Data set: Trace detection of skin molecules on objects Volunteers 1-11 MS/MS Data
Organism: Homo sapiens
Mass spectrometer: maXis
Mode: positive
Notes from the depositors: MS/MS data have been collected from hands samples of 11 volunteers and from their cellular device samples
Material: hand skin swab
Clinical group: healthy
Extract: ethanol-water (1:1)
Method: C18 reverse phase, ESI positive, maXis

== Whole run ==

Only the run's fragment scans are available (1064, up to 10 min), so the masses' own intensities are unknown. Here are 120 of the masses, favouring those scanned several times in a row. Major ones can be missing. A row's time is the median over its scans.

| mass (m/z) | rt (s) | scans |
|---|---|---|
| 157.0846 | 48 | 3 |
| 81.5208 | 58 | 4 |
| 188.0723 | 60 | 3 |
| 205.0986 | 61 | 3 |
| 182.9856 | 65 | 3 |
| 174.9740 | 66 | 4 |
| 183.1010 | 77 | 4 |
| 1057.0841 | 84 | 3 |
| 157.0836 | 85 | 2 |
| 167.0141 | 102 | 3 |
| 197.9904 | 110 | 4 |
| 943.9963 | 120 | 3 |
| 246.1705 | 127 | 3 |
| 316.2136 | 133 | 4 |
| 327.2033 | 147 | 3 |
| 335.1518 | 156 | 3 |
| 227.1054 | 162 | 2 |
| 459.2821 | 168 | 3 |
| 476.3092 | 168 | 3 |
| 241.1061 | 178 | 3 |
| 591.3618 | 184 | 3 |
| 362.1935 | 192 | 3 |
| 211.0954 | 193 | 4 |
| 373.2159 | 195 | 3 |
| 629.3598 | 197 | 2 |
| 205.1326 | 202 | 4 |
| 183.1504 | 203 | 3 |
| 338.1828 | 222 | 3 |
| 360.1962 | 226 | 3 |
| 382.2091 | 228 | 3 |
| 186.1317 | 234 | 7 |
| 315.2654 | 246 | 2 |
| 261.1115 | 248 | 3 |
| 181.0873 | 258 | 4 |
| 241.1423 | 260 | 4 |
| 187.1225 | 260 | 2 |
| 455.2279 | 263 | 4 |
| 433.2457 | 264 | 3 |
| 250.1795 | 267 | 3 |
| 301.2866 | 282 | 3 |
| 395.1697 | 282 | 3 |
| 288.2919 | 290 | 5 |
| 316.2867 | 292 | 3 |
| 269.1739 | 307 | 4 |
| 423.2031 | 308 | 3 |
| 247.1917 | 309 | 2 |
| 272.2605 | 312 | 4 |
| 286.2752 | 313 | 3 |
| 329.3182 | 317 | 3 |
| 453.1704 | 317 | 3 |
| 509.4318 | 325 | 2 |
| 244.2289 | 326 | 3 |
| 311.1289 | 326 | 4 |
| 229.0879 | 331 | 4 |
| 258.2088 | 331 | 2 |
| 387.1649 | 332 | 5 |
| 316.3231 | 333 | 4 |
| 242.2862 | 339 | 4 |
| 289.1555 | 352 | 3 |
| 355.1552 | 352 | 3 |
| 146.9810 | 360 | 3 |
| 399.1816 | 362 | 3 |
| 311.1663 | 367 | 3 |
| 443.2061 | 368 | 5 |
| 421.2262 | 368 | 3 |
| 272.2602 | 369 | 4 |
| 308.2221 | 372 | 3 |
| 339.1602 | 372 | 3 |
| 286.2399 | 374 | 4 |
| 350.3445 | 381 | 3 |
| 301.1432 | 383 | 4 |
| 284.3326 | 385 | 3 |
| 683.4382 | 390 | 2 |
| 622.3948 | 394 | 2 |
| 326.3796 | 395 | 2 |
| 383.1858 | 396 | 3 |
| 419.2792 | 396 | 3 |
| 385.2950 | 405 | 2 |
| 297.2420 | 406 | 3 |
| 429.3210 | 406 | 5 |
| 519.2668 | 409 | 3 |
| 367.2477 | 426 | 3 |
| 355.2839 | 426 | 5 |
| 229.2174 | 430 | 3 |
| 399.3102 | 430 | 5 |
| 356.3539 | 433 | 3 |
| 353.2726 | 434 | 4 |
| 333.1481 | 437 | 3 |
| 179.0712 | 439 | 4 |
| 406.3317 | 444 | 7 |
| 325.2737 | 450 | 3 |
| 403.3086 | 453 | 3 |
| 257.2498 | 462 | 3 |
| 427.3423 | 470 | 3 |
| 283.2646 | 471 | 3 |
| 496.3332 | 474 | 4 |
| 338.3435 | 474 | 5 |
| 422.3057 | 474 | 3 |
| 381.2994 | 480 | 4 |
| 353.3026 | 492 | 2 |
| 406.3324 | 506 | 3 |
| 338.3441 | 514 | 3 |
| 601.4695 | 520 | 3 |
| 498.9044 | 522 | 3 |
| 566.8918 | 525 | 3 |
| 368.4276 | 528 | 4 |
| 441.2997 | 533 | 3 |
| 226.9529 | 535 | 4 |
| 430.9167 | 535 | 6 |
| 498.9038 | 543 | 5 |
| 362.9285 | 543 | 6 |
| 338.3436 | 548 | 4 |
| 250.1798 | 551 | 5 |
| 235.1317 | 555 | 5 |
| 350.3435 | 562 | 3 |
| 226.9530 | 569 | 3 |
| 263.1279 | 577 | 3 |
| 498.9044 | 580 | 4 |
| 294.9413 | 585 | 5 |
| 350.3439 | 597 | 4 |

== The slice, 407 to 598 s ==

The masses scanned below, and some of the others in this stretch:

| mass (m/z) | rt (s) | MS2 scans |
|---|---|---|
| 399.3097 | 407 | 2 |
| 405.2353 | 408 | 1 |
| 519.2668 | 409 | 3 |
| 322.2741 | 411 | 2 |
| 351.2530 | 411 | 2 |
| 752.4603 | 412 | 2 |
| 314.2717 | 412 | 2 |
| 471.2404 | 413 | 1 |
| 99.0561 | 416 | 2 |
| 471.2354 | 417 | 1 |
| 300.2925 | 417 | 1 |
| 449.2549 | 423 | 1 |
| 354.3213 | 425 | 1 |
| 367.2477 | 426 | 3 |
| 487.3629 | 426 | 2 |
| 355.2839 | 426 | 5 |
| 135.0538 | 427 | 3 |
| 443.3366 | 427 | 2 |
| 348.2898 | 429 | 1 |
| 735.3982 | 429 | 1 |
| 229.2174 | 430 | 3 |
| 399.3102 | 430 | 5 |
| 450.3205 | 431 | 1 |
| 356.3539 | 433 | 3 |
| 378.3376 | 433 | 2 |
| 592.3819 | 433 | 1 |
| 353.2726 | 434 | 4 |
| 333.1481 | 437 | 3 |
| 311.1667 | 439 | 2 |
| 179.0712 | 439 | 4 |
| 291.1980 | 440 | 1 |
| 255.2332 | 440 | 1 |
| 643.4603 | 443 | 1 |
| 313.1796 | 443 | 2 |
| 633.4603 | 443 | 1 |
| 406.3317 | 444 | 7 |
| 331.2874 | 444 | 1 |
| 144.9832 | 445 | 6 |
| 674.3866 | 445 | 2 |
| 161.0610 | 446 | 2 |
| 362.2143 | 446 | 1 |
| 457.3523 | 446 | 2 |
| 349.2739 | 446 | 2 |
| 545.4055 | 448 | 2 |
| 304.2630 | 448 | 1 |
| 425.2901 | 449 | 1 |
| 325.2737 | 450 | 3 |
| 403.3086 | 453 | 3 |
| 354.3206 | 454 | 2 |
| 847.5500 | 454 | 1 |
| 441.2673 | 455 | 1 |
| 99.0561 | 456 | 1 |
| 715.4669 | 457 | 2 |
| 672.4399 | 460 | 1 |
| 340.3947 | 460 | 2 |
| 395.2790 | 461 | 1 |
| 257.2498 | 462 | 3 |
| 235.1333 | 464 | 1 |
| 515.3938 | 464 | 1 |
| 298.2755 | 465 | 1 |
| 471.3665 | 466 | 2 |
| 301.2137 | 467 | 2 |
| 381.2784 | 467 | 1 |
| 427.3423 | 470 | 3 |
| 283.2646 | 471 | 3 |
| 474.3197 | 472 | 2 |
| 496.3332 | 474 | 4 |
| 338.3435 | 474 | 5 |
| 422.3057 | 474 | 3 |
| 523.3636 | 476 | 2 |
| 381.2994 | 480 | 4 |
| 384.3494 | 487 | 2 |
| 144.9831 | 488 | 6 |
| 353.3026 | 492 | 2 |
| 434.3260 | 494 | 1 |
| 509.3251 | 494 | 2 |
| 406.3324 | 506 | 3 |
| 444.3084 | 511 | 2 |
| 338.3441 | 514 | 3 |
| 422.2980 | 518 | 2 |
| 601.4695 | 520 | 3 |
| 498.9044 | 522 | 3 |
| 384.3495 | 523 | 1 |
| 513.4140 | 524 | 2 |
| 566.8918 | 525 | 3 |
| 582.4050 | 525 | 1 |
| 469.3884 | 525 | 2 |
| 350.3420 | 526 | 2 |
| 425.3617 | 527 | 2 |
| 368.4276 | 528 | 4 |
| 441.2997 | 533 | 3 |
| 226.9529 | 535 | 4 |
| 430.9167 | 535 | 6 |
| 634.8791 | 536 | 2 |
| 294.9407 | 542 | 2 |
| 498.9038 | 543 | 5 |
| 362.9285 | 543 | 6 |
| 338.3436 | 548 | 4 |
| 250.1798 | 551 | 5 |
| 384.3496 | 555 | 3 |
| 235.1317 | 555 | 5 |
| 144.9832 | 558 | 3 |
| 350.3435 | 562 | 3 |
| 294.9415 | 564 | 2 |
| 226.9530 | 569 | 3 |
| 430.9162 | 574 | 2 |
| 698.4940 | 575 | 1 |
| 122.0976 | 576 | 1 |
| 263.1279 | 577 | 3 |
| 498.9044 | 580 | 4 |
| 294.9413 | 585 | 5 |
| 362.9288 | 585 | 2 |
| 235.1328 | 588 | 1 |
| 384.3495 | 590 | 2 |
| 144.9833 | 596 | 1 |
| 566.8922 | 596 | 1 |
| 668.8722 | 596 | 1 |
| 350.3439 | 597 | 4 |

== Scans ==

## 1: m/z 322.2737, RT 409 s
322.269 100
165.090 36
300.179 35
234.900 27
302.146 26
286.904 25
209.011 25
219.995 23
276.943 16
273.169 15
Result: The ion is C18H37NNaO2+. Another ion of the same compound would help confirm this.

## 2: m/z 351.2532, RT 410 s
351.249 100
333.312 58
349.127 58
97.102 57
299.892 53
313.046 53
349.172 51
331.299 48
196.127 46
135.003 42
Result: The ion is C19H36NaO4+. Another ion of the same compound would help confirm this. Some main peaks are unassigned, so the spectrum may be mixed.

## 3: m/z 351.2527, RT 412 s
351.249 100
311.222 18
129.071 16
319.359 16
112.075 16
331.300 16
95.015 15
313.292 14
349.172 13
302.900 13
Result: Tentative composition C19H36NaO4+. Another ion of the same compound would help confirm this.

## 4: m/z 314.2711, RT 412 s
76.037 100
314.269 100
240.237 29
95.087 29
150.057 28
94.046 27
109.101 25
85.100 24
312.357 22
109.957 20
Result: The ion is C18H36NO3+. Some main peaks are unassigned, so the spectrum may be mixed.

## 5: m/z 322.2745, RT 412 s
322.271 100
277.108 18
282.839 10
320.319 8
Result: The ion is C18H37NNaO2+. Another ion of the same compound would help confirm this.

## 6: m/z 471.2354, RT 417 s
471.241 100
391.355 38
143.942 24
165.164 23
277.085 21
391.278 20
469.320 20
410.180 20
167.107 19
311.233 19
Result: Fragments with one fitting formula: 165.164 C12H21+.

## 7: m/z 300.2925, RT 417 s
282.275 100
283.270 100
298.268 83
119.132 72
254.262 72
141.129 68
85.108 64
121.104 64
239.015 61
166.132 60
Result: The ion is C18H38NO2+.

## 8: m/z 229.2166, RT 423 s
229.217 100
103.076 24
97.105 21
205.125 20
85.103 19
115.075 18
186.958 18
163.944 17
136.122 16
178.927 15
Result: Tentative composition C14H29O2+. A better scan would help confirm this. Some main peaks are unassigned, so the spectrum may be mixed.

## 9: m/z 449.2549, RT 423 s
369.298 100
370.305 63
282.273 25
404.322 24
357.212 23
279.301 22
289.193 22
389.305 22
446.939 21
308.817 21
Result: Tentative composition C20H42NaO7S+. A better scan would help confirm this. Some main peaks are unassigned, so the spectrum may be mixed.

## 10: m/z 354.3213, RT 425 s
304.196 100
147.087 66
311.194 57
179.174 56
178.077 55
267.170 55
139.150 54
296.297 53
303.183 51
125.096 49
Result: Not annotated.

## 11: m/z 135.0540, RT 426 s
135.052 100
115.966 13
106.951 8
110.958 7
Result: Tentative composition C5H8N2NaO+. Another ion of the same compound would help confirm this.

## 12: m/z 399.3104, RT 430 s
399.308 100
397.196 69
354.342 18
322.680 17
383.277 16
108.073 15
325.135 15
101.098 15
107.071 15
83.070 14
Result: Fragments with one fitting formula: 107.071 C4H11O3+.

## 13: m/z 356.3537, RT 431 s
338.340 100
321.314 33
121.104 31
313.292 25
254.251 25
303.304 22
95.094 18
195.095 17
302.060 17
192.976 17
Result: Tentative composition C22H46NO2+. Some main peaks are unassigned, so the spectrum may be mixed.

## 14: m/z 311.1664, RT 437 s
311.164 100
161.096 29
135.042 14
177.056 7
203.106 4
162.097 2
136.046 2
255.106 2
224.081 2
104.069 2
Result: Tentatively Avobenzone, COc1ccc(C(=O)CC(=O)c2ccc(C(C)(C)C)cc2)cc1 (C20H22O3, [M+H]+). Class: Linear 1,3-diarylpropanoids. A better scan would help confirm this.
Structure candidates for C20H22O3 [M+H]+, most likely first:
  Avobenzone, COc1ccc(C(=O)CC(=O)c2ccc(C(C)(C)C)cc2)cc1: 58%
  none of these: 42%
Peak assignments:
  161.096 C11H13O+
  177.056 C10H9O3+
  203.106 C13H15O2+

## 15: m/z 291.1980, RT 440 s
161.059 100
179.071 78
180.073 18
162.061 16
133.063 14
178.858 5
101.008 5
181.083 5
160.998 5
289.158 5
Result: [M+H]+ of C18H26O3; a weak lead is Octinoxate, CCCCC(CC)COC(=O)C=Cc1ccc(OC)cc1 or something close to it. A better scan would help confirm this.
Structure candidates for C18H26O3 [M+H]+, most likely first:
  Octinoxate, CCCCC(CC)COC(=O)C=Cc1ccc(OC)cc1: 45%
  octyl 3-(4-methoxyphenyl)prop-2-enoate, CCCCCCCCOC(=O)C=Cc1ccc(OC)cc1: 16%
  2-ethylhexyl (E)-3-[4-(hydroxymethyl)phenyl]prop-2-enoate, CCCCC(CC)COC(=O)C=Cc1ccc(CO)cc1: 5%
  none of these: 34%
Peak assignments:
  161.059 C10H9O2+
  179.071 C10H11O3+

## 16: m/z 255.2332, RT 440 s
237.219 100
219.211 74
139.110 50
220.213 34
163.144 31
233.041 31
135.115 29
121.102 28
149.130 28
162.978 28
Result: Neutral losses: 2 H2O to 219.211.

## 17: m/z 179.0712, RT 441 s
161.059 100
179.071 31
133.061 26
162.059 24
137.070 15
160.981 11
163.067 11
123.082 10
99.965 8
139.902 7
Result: C10H11O3+; most likely C10H10O3 as [M+H]+. No structure assigned.
Structure candidates for C10H10O3 [M+H]+, most likely first:
  3-Methoxycinnamic acid, COc1cccc(C=CC(=O)O)c1: 8%
  5-(3-hydroxyphenyl)oxolan-2-one, O=C1CCC(c2cccc(O)c2)O1: 4%
  4-Methoxycinnamic acid, COc1ccc(C=CC(=O)O)cc1: 3%
  none of these: 85%
Peak assignments:
  161.059 C10H9O2+ (H2O lost)
  179.071 precursor

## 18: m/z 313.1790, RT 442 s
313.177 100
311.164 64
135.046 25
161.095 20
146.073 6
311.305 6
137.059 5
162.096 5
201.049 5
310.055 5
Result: Comes out with scan 15, and the two masses fit one molecule, C18H26O3, as [M+H]+ there and [M+Na]+ here. So this ion is probably C18H26NaO3+.

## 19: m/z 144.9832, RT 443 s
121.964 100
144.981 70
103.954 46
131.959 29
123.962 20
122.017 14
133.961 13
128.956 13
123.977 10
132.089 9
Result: Reads as inorganic or metal-containing ion.

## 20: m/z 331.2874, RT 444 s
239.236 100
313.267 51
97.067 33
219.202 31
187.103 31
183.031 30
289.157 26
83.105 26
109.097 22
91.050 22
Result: A weak lead: MG 16:0, C19H38O4, [M+H]+. Some main peaks are unassigned, so the spectrum may be mixed.

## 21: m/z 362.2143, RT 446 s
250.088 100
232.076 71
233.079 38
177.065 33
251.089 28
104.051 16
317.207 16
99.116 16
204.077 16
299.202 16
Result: Tentatively Octocrylene, CCCCC(CC)COC(=O)C(C#N)=C(c1ccccc1)c1ccccc1 (C24H27NO2, [M+H]+). Some main peaks are unassigned, so the spectrum may be mixed.

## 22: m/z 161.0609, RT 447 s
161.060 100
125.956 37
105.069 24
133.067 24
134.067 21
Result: The ion is C10H9O2+.

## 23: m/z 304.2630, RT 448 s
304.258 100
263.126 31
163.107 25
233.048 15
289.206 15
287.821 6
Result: Tentative composition C18H35NNaO+. Another ion of the same compound would help confirm this.

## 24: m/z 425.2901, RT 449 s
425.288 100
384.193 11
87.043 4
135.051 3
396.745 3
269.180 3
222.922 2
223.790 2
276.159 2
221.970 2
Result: Tentative composition C22H42NaO6+. Another ion of the same compound would help confirm this.

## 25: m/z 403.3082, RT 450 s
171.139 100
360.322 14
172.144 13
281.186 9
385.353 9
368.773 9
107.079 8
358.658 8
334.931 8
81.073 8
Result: [M+H]+ of C22H42O6; a weak lead is Triethylene glycol bis(2-ethylhexanoate), CCCCC(CC)C(=O)OCCOCCOCCOC(=O)C(CC)CCCC or something close to it.
Structure candidates for C22H42O6 [M+H]+, most likely first:
  Triethylene glycol bis(2-ethylhexanoate), CCCCC(CC)C(=O)OCCOCCOCCOC(=O)C(CC)CCCC: 14%
  none of these: 86%
Peak assignments:
  171.139 C10H19O2+

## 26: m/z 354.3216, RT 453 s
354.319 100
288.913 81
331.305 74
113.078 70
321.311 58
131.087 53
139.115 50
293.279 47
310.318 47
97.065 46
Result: Fragments with one fitting formula: 97.065 C6H9O+.

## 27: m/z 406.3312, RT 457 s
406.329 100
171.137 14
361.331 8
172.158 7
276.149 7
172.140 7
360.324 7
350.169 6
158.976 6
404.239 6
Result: Tentative composition C23H45NNaO3+. Another ion of the same compound would help confirm this.

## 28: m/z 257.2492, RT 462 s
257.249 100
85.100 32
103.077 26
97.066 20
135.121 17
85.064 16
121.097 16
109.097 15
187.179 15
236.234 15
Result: The ion is C16H33O2+. Some main peaks are unassigned, so the spectrum may be mixed.

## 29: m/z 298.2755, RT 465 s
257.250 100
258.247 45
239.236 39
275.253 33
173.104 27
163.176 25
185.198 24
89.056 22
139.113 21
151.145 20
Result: Tentative composition C18H36NO2+. Some main peaks are unassigned, so the spectrum may be mixed.

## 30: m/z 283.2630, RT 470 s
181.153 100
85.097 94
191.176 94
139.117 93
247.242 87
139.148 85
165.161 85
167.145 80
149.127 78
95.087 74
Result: Fragments with one fitting formula: 139.148 C10H19+, 95.087 C7H11+.

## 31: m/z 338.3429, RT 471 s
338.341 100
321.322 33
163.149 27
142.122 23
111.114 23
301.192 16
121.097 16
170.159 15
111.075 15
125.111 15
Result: Tentative composition C22H44NO+. A better scan would help confirm this. Some main peaks are unassigned, so the spectrum may be mixed.

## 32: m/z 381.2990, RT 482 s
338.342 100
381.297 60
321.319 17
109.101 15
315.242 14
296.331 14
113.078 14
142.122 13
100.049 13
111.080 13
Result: Fragments with one fitting formula: 109.101 C8H13+.

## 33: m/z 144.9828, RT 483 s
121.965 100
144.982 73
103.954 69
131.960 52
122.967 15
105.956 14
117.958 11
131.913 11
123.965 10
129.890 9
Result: Reads as inorganic or metal-containing ion.

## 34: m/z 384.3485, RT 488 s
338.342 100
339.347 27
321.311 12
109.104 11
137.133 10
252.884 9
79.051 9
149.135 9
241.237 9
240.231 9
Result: Tentative composition C23H46NO3+.
Peak assignments:
  137.133 C10H17+
  240.231 C15H30NO+
  338.342 C22H44NO+ (CH2O2 lost)

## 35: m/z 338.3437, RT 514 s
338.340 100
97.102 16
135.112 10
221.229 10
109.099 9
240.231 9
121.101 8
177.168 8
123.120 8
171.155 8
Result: Probably FA 22:1 amide, C22H43NO, as [M+H]+.

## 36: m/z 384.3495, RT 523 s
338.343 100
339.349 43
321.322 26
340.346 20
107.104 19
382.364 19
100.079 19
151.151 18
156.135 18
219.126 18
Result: The ion is C23H46NO3+. Some main peaks are unassigned, so the spectrum may be mixed.

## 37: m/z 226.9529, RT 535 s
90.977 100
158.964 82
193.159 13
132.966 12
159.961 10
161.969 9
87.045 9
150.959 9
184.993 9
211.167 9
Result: Reads as salt cluster ion.

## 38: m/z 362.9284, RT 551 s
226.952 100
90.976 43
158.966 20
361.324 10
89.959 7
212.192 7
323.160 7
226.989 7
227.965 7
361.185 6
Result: Reads as salt cluster ion.

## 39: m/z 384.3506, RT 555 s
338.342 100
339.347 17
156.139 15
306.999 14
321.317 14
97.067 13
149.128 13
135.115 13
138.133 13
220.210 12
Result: The ion is C23H46NO3+.

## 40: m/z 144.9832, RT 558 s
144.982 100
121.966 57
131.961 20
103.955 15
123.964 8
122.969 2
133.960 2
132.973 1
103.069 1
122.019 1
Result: Reads as inorganic or metal-containing ion. A better scan would help confirm this.

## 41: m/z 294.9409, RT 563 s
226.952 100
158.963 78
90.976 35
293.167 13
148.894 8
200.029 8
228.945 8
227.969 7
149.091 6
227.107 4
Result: Reads as salt cluster ion.

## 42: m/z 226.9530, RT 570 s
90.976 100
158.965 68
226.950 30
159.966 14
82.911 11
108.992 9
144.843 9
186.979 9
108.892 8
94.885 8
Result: Reads as salt cluster ion.

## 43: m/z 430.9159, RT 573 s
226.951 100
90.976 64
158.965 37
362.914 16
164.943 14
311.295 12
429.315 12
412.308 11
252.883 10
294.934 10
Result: Reads as salt cluster ion. A better scan would help confirm this.

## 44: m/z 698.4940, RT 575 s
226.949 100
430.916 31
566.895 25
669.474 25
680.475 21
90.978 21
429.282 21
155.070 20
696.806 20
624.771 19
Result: Neutral losses: H2O to 680.475.

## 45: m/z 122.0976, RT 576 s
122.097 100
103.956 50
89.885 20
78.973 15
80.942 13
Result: Tentative composition C8H12N+.

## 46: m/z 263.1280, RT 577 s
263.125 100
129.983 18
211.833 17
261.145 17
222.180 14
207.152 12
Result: Tentative composition C13H20NaO4+. A better scan would help confirm this.

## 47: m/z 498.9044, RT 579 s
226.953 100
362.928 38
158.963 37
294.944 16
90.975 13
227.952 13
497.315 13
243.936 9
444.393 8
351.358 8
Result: Reads as salt cluster ion. A better scan would help confirm this.

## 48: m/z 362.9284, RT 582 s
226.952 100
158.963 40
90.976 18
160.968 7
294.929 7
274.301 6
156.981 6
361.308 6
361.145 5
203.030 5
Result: Reads as salt cluster ion.

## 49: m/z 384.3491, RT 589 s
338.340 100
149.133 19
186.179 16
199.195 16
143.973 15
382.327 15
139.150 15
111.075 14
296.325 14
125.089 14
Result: Tentative composition C23H46NO3+.

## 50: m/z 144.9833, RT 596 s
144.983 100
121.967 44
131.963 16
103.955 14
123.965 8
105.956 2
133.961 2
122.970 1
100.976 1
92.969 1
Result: Reads as inorganic or metal-containing ion.

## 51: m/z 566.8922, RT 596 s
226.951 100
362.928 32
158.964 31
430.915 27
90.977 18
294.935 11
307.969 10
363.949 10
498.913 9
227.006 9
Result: Reads as salt cluster ion. A better scan would help confirm this.

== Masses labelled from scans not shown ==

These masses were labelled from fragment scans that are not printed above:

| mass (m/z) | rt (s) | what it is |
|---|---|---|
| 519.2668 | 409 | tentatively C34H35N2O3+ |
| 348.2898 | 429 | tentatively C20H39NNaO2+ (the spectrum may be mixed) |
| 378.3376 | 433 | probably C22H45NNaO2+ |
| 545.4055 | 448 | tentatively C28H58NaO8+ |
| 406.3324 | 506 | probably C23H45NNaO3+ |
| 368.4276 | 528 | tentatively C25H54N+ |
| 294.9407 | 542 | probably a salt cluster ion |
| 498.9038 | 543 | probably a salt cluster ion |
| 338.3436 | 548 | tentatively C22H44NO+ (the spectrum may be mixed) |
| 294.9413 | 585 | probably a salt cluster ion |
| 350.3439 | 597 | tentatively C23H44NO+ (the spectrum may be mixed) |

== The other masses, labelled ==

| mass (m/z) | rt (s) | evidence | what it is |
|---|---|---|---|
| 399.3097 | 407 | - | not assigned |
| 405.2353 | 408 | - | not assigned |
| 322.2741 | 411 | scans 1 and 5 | probably C18H37NNaO2+ |
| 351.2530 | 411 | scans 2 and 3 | probably C19H36NaO4+ (the spectrum may be mixed) |
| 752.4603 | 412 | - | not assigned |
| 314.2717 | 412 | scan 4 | probably C18H36NO3+ (the spectrum may be mixed) |
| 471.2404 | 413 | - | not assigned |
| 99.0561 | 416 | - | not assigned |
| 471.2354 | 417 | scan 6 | not assigned |
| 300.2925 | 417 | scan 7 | probably C18H38NO2+ |
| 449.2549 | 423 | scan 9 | tentatively C20H42NaO7S+ (the spectrum may be mixed) |
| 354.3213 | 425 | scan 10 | not assigned |
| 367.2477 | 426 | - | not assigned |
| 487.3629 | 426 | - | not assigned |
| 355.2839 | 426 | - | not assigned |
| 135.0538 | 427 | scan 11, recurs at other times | tentatively C5H8N2NaO+ (perhaps background, or a peak's tail) |
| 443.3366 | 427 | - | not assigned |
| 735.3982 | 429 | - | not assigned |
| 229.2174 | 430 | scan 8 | tentatively C14H29O2+ (the spectrum may be mixed) |
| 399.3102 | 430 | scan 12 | not assigned |
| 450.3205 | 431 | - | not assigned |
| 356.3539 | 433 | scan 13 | tentatively C22H46NO2+ (the spectrum may be mixed) |
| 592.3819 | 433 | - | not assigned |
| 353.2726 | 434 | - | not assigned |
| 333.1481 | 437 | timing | probably [M+Na]+ of the molecule that gives 311.1667 (tentatively Avobenzone) |
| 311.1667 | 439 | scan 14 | tentatively Avobenzone, C20H22O3 [M+H]+ |
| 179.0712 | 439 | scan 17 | probably C10H10O3 [M+H]+ |
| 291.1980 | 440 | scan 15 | tentatively Octinoxate or an isomer, C18H26O3 [M+H]+, usually a lab contaminant |
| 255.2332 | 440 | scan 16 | not assigned |
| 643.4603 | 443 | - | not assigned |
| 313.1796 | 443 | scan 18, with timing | probably [M+Na]+ of the molecule that gives 291.1980 (tentatively Octinoxate or an isomer), usually a lab contaminant |
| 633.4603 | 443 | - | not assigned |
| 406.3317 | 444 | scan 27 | tentatively C23H45NNaO3+ |
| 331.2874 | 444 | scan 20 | tentatively MG 16:0, C19H38O4 [M+H]+ (the spectrum may be mixed) |
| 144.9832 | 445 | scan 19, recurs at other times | probably an inorganic or metal-containing ion (perhaps background, or a peak's tail) |
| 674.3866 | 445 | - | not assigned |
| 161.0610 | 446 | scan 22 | probably C10H9O2+ |
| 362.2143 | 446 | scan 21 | tentatively Octocrylene, C24H27NO2 [M+H]+ (the spectrum may be mixed), usually a lab contaminant |
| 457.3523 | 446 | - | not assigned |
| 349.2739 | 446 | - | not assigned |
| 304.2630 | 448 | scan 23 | tentatively C18H35NNaO+ |
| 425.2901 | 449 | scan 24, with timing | probably [M+Na]+ of the molecule that gives 403.3086 (tentatively Triethylene glycol bis(2-ethylhexanoate) or an isomer), usually a lab contaminant |
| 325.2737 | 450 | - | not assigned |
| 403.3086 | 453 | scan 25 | tentatively Triethylene glycol bis(2-ethylhexanoate) or an isomer, C22H42O6 [M+H]+, usually a lab contaminant |
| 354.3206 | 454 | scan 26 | not assigned |
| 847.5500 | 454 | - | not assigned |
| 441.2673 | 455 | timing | probably [M+K]+ of the molecule that gives 403.3086 (tentatively Triethylene glycol bis(2-ethylhexanoate) or an isomer), usually a lab contaminant |
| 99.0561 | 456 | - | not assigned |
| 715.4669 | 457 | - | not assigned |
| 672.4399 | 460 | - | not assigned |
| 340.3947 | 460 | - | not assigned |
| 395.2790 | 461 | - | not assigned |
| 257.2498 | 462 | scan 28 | probably C16H33O2+ (the spectrum may be mixed) |
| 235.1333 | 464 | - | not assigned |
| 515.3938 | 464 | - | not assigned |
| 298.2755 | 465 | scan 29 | tentatively C18H36NO2+ (the spectrum may be mixed) |
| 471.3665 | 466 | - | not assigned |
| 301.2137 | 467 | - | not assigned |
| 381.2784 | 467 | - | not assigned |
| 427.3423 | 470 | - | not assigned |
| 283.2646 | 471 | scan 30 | not assigned |
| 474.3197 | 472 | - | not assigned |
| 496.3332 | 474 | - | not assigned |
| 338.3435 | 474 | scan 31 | tentatively C22H44NO+ (the spectrum may be mixed) |
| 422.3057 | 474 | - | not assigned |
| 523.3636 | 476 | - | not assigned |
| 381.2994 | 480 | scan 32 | not assigned |
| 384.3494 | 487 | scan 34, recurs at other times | tentatively C23H46NO3+ (perhaps background, or a peak's tail) |
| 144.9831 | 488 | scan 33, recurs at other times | probably an inorganic or metal-containing ion (perhaps background, or a peak's tail) |
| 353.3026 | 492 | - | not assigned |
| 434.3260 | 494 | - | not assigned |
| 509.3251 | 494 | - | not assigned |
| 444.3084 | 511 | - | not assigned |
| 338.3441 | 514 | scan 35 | likely FA 22:1 amide, C22H43NO [M+H]+, usually a lab contaminant |
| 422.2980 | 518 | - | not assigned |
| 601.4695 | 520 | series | likely an ethoxylated polymer, in a series 44.026 Da apart in neutral mass |
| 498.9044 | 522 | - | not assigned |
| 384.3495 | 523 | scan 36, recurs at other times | probably C23H46NO3+ (the spectrum may be mixed) (perhaps background, or a peak's tail) |
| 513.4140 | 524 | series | likely an ethoxylated polymer, in a series 44.026 Da apart in neutral mass |
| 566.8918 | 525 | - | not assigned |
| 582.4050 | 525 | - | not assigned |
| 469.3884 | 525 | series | likely an ethoxylated polymer, in a series 44.026 Da apart in neutral mass |
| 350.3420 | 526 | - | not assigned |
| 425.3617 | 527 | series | likely an ethoxylated polymer, in a series 44.026 Da apart in neutral mass |
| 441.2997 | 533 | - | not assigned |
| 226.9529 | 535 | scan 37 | probably a salt cluster ion |
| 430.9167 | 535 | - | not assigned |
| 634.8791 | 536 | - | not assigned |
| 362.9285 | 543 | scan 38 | probably a salt cluster ion |
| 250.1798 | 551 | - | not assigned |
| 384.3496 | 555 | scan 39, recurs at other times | probably C23H46NO3+ (perhaps background, or a peak's tail) |
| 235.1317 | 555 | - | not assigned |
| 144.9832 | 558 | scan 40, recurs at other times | probably an inorganic or metal-containing ion (perhaps background, or a peak's tail) |
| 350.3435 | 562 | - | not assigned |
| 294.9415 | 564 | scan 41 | probably a salt cluster ion |
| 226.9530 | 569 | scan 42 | probably a salt cluster ion |
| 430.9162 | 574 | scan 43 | probably a salt cluster ion |
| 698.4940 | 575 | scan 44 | not assigned |
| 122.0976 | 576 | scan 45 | tentatively C8H12N+ |
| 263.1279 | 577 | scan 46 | tentatively C13H20NaO4+ |
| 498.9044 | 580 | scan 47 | probably a salt cluster ion |
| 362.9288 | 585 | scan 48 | probably a salt cluster ion |
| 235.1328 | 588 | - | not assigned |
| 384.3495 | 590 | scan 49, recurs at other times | tentatively C23H46NO3+ (perhaps background, or a peak's tail) |
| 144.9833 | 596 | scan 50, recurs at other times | probably an inorganic or metal-containing ion (perhaps background, or a peak's tail) |
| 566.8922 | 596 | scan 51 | probably a salt cluster ion |
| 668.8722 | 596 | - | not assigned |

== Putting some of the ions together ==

- At 439 s, 2 masses probably come from one molecule, tentatively Avobenzone (C20H22O3): 311.1667 [M+H]+ and 333.1481 [M+Na]+.
- At 440 s, 2 masses probably come from one molecule, tentatively Octinoxate or an isomer (C18H26O3), usually a lab contaminant: 291.1980 [M+H]+ and 313.1796 [M+Na]+.
- At 453 s, 3 masses probably come from one molecule, tentatively Triethylene glycol bis(2-ethylhexanoate) or an isomer (C22H42O6), usually a lab contaminant: 403.3086 [M+H]+, 425.2901 [M+Na]+ and 441.2673 [M+K]+.